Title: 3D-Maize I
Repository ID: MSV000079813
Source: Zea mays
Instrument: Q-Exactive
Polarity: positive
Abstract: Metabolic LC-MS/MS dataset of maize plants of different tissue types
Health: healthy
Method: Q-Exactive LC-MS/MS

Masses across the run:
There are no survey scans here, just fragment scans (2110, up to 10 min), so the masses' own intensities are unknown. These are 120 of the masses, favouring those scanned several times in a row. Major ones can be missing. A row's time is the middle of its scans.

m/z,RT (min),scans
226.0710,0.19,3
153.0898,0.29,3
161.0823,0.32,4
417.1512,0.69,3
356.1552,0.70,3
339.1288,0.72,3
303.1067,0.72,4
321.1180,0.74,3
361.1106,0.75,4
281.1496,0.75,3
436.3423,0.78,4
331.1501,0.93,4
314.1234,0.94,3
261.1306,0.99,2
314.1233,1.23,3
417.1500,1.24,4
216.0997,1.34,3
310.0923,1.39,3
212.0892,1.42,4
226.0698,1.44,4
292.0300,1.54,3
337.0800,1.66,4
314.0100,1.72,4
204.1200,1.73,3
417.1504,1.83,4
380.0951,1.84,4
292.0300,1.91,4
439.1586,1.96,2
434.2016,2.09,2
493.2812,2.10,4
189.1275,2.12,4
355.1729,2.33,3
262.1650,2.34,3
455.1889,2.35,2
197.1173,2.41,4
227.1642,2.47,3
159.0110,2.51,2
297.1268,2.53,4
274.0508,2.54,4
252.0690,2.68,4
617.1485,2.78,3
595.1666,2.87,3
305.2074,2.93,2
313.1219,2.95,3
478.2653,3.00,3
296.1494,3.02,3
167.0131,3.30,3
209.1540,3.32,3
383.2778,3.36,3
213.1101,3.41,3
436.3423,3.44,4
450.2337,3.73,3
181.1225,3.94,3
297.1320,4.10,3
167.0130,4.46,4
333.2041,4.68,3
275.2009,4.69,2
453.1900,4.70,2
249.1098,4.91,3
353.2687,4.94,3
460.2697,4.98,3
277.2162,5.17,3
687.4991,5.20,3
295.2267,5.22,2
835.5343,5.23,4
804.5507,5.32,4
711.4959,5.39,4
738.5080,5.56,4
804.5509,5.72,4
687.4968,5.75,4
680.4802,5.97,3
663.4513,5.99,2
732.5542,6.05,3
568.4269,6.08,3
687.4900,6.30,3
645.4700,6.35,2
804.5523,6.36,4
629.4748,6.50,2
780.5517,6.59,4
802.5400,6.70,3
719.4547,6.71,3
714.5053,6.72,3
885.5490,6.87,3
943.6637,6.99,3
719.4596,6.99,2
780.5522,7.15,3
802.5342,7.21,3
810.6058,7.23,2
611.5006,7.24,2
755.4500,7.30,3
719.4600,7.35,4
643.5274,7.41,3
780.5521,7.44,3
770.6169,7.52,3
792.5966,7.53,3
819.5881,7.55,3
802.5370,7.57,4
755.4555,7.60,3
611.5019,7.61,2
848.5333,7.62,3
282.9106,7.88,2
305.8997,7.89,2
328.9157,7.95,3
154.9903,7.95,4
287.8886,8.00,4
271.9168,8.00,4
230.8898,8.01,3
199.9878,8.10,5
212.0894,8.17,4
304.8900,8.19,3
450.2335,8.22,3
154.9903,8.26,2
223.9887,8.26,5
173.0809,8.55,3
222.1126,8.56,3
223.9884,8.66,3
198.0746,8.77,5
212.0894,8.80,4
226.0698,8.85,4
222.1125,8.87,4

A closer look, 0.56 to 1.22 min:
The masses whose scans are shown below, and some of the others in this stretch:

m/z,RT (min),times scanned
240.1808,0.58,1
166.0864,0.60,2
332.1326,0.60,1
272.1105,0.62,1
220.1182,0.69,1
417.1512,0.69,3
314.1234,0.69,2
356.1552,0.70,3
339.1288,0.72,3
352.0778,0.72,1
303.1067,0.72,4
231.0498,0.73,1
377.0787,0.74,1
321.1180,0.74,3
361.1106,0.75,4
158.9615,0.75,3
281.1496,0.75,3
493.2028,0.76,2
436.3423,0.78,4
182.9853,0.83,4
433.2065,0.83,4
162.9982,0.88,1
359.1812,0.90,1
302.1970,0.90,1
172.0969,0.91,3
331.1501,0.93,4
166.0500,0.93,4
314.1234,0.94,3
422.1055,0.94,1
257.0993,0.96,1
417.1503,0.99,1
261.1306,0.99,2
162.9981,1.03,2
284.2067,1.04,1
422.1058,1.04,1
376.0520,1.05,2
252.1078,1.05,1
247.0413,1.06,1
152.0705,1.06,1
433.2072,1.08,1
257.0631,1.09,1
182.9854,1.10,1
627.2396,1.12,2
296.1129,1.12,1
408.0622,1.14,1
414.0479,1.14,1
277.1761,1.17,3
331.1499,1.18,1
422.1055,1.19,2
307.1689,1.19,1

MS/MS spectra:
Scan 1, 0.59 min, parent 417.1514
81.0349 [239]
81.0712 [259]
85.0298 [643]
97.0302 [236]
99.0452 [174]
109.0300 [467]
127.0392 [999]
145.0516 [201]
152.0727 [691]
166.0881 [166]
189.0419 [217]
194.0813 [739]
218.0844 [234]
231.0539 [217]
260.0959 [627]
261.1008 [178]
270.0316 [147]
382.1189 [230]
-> Ion formula probably C17H25N2O10+. Another ion of the same compound would help confirm this.

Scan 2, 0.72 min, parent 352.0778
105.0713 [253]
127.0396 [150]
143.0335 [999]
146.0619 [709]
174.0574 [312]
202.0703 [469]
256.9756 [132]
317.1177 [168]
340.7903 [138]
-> Formula candidates: C15H15FN3O4S+, score 0.90. Top candidate: [M+H]+ of C15H14FN3O4S. Under C15H15FN3O4S+: assigned product ions: 174.0574 C7H9FNO3+, 146.0619 C6H9FNO2+, 105.0713 C5H10FO+.

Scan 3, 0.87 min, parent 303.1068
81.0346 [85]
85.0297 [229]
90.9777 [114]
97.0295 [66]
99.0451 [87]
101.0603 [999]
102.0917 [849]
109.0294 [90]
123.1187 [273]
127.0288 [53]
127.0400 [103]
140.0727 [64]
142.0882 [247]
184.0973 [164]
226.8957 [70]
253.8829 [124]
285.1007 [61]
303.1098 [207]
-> Ion formula probably C13H19O8+. Another ion of the same compound would help confirm this.

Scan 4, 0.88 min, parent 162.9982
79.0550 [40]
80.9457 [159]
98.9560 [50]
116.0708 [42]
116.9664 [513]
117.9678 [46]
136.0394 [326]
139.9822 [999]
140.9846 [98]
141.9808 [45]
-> Likely inorganic or metal-containing ion.

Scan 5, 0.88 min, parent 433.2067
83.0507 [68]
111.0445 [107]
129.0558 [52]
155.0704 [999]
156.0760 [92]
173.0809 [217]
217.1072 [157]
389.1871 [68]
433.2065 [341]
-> Tentatively 1,4,7,14,17,20-hexaoxacyclohexacosane-8,13,21,26-tetrone, O=C1CCCCC(=O)OCCOCCOC(=O)CCCCC(=O)OCCOCCO1 (C20H32O10, [M+H]+). Likely class: Carboxylic acids and derivatives.
Candidates for C20H32O10 [M+H]+, with the chance of each: 1,4,7,14,17,20-hexaoxacyclohexacosane-8,13,21,26-tetrone, O=C1CCCCC(=O)OCCOCCOC(=O)CCCCC(=O)OCCOCCO1 (0.67); something else (0.33)
Peaks: m/z 433.2065 precursor; m/z 217.1072 C10H17O5+; m/z 173.0809 C8H13O4+; m/z 155.0704 C8H11O3+; m/z 129.0558 C6H9O3+; m/z 111.0445 C6H7O2+

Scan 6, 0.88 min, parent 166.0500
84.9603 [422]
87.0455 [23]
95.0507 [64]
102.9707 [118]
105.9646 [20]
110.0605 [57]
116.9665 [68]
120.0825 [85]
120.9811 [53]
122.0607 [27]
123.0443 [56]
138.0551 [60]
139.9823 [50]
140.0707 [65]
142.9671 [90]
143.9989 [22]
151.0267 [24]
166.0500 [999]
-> Ion formula C8H8NO3+; adduct and structure open. A better scan would help confirm this.

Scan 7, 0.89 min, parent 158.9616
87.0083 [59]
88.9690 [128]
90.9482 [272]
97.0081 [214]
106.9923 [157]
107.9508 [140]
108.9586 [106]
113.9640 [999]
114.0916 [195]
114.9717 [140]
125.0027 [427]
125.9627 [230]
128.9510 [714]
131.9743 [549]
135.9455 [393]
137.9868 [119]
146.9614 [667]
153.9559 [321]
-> Likely salt cluster ion.

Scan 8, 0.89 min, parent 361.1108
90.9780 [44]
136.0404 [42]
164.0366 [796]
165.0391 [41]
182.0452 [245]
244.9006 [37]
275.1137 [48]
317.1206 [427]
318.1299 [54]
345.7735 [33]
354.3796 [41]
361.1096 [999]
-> Ion formula C13H22NaO10+; adduct and structure open. A better scan would help confirm this.

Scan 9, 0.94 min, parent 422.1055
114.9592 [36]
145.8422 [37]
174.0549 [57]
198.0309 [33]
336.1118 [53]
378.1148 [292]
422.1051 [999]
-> Ion formula C17H21NNaO10+; adduct and structure open. Another ion of the same compound would help confirm this.

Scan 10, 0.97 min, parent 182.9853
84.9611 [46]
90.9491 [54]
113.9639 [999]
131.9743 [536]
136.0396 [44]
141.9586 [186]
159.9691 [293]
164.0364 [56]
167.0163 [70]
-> Likely inorganic or metal-containing ion.

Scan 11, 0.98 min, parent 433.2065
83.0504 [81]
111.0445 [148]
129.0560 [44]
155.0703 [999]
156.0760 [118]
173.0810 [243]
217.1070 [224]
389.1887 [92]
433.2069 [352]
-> Tentatively 1,4,7,14,17,20-hexaoxacyclohexacosane-8,13,21,26-tetrone, O=C1CCCCC(=O)OCCOCCOC(=O)CCCCC(=O)OCCOCCO1 (C20H32O10, [M+H]+). Likely class: Carboxylic acids and derivatives.
Candidates for C20H32O10 [M+H]+, with the chance of each: 1,4,7,14,17,20-hexaoxacyclohexacosane-8,13,21,26-tetrone, O=C1CCCCC(=O)OCCOCCOC(=O)CCCCC(=O)OCCOCCO1 (0.66); something else (0.34)
Peaks: m/z 433.2069 precursor; m/z 217.1070 C10H17O5+; m/z 173.0810 C8H13O4+; m/z 155.0703 C8H11O3+; m/z 129.0560 C6H9O3+; m/z 111.0445 C6H7O2+; m/z 83.0504 C5H7O+

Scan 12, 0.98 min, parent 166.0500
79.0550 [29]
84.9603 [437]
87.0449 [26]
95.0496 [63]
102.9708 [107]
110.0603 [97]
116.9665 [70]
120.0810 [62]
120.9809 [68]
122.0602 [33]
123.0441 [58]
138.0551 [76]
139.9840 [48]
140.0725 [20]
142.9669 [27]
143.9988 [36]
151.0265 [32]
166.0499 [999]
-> Likely calcium adduct ion: CaC2H12N3O3+.

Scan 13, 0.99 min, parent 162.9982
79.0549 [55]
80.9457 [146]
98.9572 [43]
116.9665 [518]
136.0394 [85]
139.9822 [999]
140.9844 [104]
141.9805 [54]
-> Likely inorganic or metal-containing ion.

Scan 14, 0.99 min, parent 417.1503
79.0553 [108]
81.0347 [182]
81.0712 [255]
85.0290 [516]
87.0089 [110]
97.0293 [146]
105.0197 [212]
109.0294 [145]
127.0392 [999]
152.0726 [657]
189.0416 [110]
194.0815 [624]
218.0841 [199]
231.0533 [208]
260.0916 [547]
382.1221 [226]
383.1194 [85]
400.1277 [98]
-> Ion formula probably C17H25N2O10+. Another ion of the same compound would help confirm this.
Peaks: m/z 260.0916 C14H14NO4+; m/z 218.0841 C15H10N2+•; m/z 194.0815 C10H12NO3+; m/z 127.0392 C6H7O3+; m/z 109.0294 C6H5O2+; m/z 97.0293 C5H5O2+; m/z 87.0089 C3H3O3+; m/z 85.0290 C4H5O2+; m/z 81.0347 C5H5O+; m/z 79.0553 C6H7+

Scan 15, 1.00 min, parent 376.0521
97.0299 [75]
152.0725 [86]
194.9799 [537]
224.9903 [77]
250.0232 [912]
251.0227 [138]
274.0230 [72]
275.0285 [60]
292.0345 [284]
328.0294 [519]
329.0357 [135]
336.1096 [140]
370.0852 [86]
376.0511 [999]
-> Formula candidates: C15H16FKN3O3S+, score 0.79. Top candidate: [M+K]+ of C15H16FN3O3S. Under C15H16FKN3O3S+: peaks explained: 275.0285 C13H8FN2O2S+, 224.9903 C7H7FKN2OS+, 194.9799 C6H5FKN2S+, 152.0725 C5H11FNO3+, 97.0299 C2H6FO3+.

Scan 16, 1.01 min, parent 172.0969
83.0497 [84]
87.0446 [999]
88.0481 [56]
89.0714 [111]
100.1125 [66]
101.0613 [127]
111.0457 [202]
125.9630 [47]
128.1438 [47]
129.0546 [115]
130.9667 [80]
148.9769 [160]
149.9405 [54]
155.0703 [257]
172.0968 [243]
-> Ion formula probably C8H14NO3+. A better scan would help confirm this.
Peaks: m/z 172.0968 precursor; m/z 155.0703 C8H11O3+ loss of NH3; m/z 129.0546 C6H9O3+ loss of C2H5N; m/z 100.1125 C6H14N+ loss of C2O3; m/z 87.0446 C4H7O2+ loss of C4H7NO; m/z 83.0497 C5H7O+ loss of C3H7NO2

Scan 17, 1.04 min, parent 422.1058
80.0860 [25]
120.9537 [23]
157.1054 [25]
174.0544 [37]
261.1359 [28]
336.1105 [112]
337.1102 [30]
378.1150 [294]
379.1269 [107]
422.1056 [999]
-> Ion formula C17H21NNaO10+; adduct and structure open. Another ion of the same compound would help confirm this.

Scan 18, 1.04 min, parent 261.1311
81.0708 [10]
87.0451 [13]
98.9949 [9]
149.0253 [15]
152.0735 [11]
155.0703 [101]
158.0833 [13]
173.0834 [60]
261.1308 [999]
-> Tentatively pentaethylene glycol, OCCOCCOCCOCCOCCO or a related isomer (C10H22O6, [M+Na]+). Another ion of the same compound would help confirm this.
Peaks: m/z 261.1308 precursor; m/z 155.0703 C8H11O3+; m/z 87.0451 C4H7O2+; m/z 81.0708 C6H9+

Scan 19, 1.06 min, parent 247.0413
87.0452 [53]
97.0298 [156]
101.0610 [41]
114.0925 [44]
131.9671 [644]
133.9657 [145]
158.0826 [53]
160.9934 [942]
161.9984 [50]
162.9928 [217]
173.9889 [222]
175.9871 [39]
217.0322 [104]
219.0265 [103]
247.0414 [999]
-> Losses from the precursor: CH2O to 217.0322. Formula candidates: C8H12ClN4OS+, score 0.13. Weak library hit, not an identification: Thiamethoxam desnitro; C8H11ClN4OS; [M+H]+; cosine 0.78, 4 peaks.

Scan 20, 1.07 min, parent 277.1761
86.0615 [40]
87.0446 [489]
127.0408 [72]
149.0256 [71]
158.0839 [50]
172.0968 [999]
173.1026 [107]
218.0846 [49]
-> Ion formula probably C12H25N2O5+.
Peaks: m/z 172.0968 C8H14NO3+ loss of C4H11NO2; m/z 87.0446 C4H7O2+ loss of C8H18N2O3

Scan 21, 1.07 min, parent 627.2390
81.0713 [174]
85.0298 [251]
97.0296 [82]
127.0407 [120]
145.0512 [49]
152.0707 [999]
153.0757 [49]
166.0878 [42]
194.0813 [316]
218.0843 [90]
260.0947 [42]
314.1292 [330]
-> C28H39N2O14+; most likely C14H19NO7 as [2M+H]+. No structure assigned. Another ion of the same compound would help confirm this.
Peaks: m/z 194.0813 C10H12NO3+; m/z 152.0707 C8H10NO2+; m/z 97.0296 C5H5O2+

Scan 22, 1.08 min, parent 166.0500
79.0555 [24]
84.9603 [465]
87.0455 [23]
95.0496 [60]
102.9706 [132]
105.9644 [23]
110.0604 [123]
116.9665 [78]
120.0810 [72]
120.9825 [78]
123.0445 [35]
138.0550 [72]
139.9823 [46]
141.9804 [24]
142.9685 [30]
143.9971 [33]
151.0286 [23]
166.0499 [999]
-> Likely calcium adduct ion: CaC2H12N3O3+.

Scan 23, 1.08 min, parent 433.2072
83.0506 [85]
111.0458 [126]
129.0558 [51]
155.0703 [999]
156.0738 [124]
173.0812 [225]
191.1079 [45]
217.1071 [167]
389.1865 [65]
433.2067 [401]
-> Tentatively 1,4,7,14,17,20-hexaoxacyclohexacosane-8,13,21,26-tetrone, O=C1CCCCC(=O)OCCOCCOC(=O)CCCCC(=O)OCCOCCO1 (C20H32O10, [M+H]+). Likely class: Carboxylic acids and derivatives.
Candidates for C20H32O10 [M+H]+, with the chance of each: 1,4,7,14,17,20-hexaoxacyclohexacosane-8,13,21,26-tetrone, O=C1CCCCC(=O)OCCOCCOC(=O)CCCCC(=O)OCCOCCO1 (0.66); something else (0.34)
Peaks: m/z 433.2067 precursor; m/z 217.1071 C10H17O5+; m/z 191.1079 C12H15O2+; m/z 173.0812 C8H13O4+; m/z 155.0703 C8H11O3+; m/z 129.0558 C6H9O3+

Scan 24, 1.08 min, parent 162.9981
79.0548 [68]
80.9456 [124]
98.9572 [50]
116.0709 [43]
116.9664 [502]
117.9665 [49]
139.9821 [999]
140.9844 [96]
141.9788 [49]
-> Likely inorganic or metal-containing ion.

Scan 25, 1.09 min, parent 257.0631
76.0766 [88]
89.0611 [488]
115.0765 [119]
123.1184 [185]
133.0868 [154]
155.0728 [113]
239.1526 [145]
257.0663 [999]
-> Small ions: 133.0868 C6H13O3+, 115.0765 C6H11O2+. Commonly read as 133.0868 (polyethylene glycol unit), though other structures fit.

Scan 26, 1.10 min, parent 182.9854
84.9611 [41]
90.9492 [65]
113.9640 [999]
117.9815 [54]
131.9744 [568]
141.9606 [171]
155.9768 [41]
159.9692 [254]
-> Likely inorganic or metal-containing ion.

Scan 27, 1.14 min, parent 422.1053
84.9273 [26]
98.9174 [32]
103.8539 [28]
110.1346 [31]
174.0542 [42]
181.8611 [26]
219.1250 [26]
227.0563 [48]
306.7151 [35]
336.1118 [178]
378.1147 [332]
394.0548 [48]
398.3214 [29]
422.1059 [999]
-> Ion formula C17H21NNaO10+; adduct and structure open. Another ion of the same compound would help confirm this.

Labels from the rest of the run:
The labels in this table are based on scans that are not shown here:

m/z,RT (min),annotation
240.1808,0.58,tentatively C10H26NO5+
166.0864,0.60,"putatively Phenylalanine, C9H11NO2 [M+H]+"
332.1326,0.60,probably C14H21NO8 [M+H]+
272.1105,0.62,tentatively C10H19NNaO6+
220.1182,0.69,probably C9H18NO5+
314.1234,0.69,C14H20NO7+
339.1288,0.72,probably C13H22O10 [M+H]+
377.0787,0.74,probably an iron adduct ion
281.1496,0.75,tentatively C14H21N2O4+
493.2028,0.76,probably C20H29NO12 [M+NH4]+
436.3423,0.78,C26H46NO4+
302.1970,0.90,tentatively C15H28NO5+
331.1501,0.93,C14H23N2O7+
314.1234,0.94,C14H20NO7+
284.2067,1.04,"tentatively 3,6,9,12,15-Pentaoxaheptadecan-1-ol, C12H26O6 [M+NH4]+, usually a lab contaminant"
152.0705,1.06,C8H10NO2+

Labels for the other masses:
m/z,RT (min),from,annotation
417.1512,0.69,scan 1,tentatively C17H25N2O10+
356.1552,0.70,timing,probably [M+NH4]+ of the molecule that gives 339.1288 (C13H22O10)
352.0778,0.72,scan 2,unknown
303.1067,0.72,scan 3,tentatively C13H19O8+
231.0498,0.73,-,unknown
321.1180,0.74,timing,probably [M+H-H2O]+ of the molecule that gives 339.1288 (C13H22O10)
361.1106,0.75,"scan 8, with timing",probably [M+Na]+ of the molecule that gives 339.1288 (C13H22O10)
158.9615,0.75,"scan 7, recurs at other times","probably a salt cluster ion (perhaps background, or a peak's tail)"
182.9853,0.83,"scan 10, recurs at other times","probably an inorganic or metal-containing ion (perhaps background, or a peak's tail)"
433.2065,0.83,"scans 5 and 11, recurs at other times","tentatively 1,4,7,14,17,20-hexaoxacyclohexacosane-8,13,21,26-tetrone, C20H32O10 [M+H]+, usually a lab contaminant (perhaps background, or a peak's tail)"
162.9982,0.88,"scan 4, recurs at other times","probably an inorganic or metal-containing ion (perhaps background, or a peak's tail)"
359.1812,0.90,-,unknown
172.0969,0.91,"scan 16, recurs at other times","tentatively C8H14NO3+ (perhaps background, or a peak's tail)"
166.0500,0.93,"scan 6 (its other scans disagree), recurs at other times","probably C8H8NO3+ (perhaps background, or a peak's tail)"
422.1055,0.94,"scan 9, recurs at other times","probably C17H21NNaO10+ (perhaps background, or a peak's tail)"
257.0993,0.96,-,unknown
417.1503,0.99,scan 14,tentatively C17H25N2O10+
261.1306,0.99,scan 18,"tentatively pentaethylene glycol or an isomer, C10H22O6 [M+Na]+, usually a lab contaminant"
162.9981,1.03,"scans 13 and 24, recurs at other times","probably an inorganic or metal-containing ion (perhaps background, or a peak's tail)"
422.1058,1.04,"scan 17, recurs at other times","probably C17H21NNaO10+ (perhaps background, or a peak's tail)"
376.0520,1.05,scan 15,unknown
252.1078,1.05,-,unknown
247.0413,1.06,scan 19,unknown
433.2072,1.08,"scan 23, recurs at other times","tentatively 1,4,7,14,17,20-hexaoxacyclohexacosane-8,13,21,26-tetrone, C20H32O10 [M+H]+, usually a lab contaminant (perhaps background, or a peak's tail)"
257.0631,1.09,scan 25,unknown
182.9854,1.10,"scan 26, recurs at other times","probably an inorganic or metal-containing ion (perhaps background, or a peak's tail)"
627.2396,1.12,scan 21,probably C14H19NO7 [2M+H]+
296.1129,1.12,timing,probably [M+H-H2O]+ of the molecule that gives 627.2396 (C14H19NO7)
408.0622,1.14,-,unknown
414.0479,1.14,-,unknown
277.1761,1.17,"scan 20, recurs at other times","tentatively C12H25N2O5+ (perhaps background, or a peak's tail)"
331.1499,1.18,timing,probably [M+NH4]+ of the molecule that gives 627.2396 (C14H19NO7)
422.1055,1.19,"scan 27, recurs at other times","probably C17H21NNaO10+ (perhaps background, or a peak's tail)"
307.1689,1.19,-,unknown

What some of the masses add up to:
- At 0.72 min, 4 masses probably come from one molecule, C13H22O10: 339.1288 [M+H]+, 361.1106 [M+Na]+, 356.1552 [M+NH4]+ and 321.1180 [M+H-H2O]+.
- At 1.12 min, 3 masses probably come from one molecule, C14H19NO7: 627.2396 [2M+H]+, 331.1499 [M+NH4]+ and 296.1129 [M+H-H2O]+.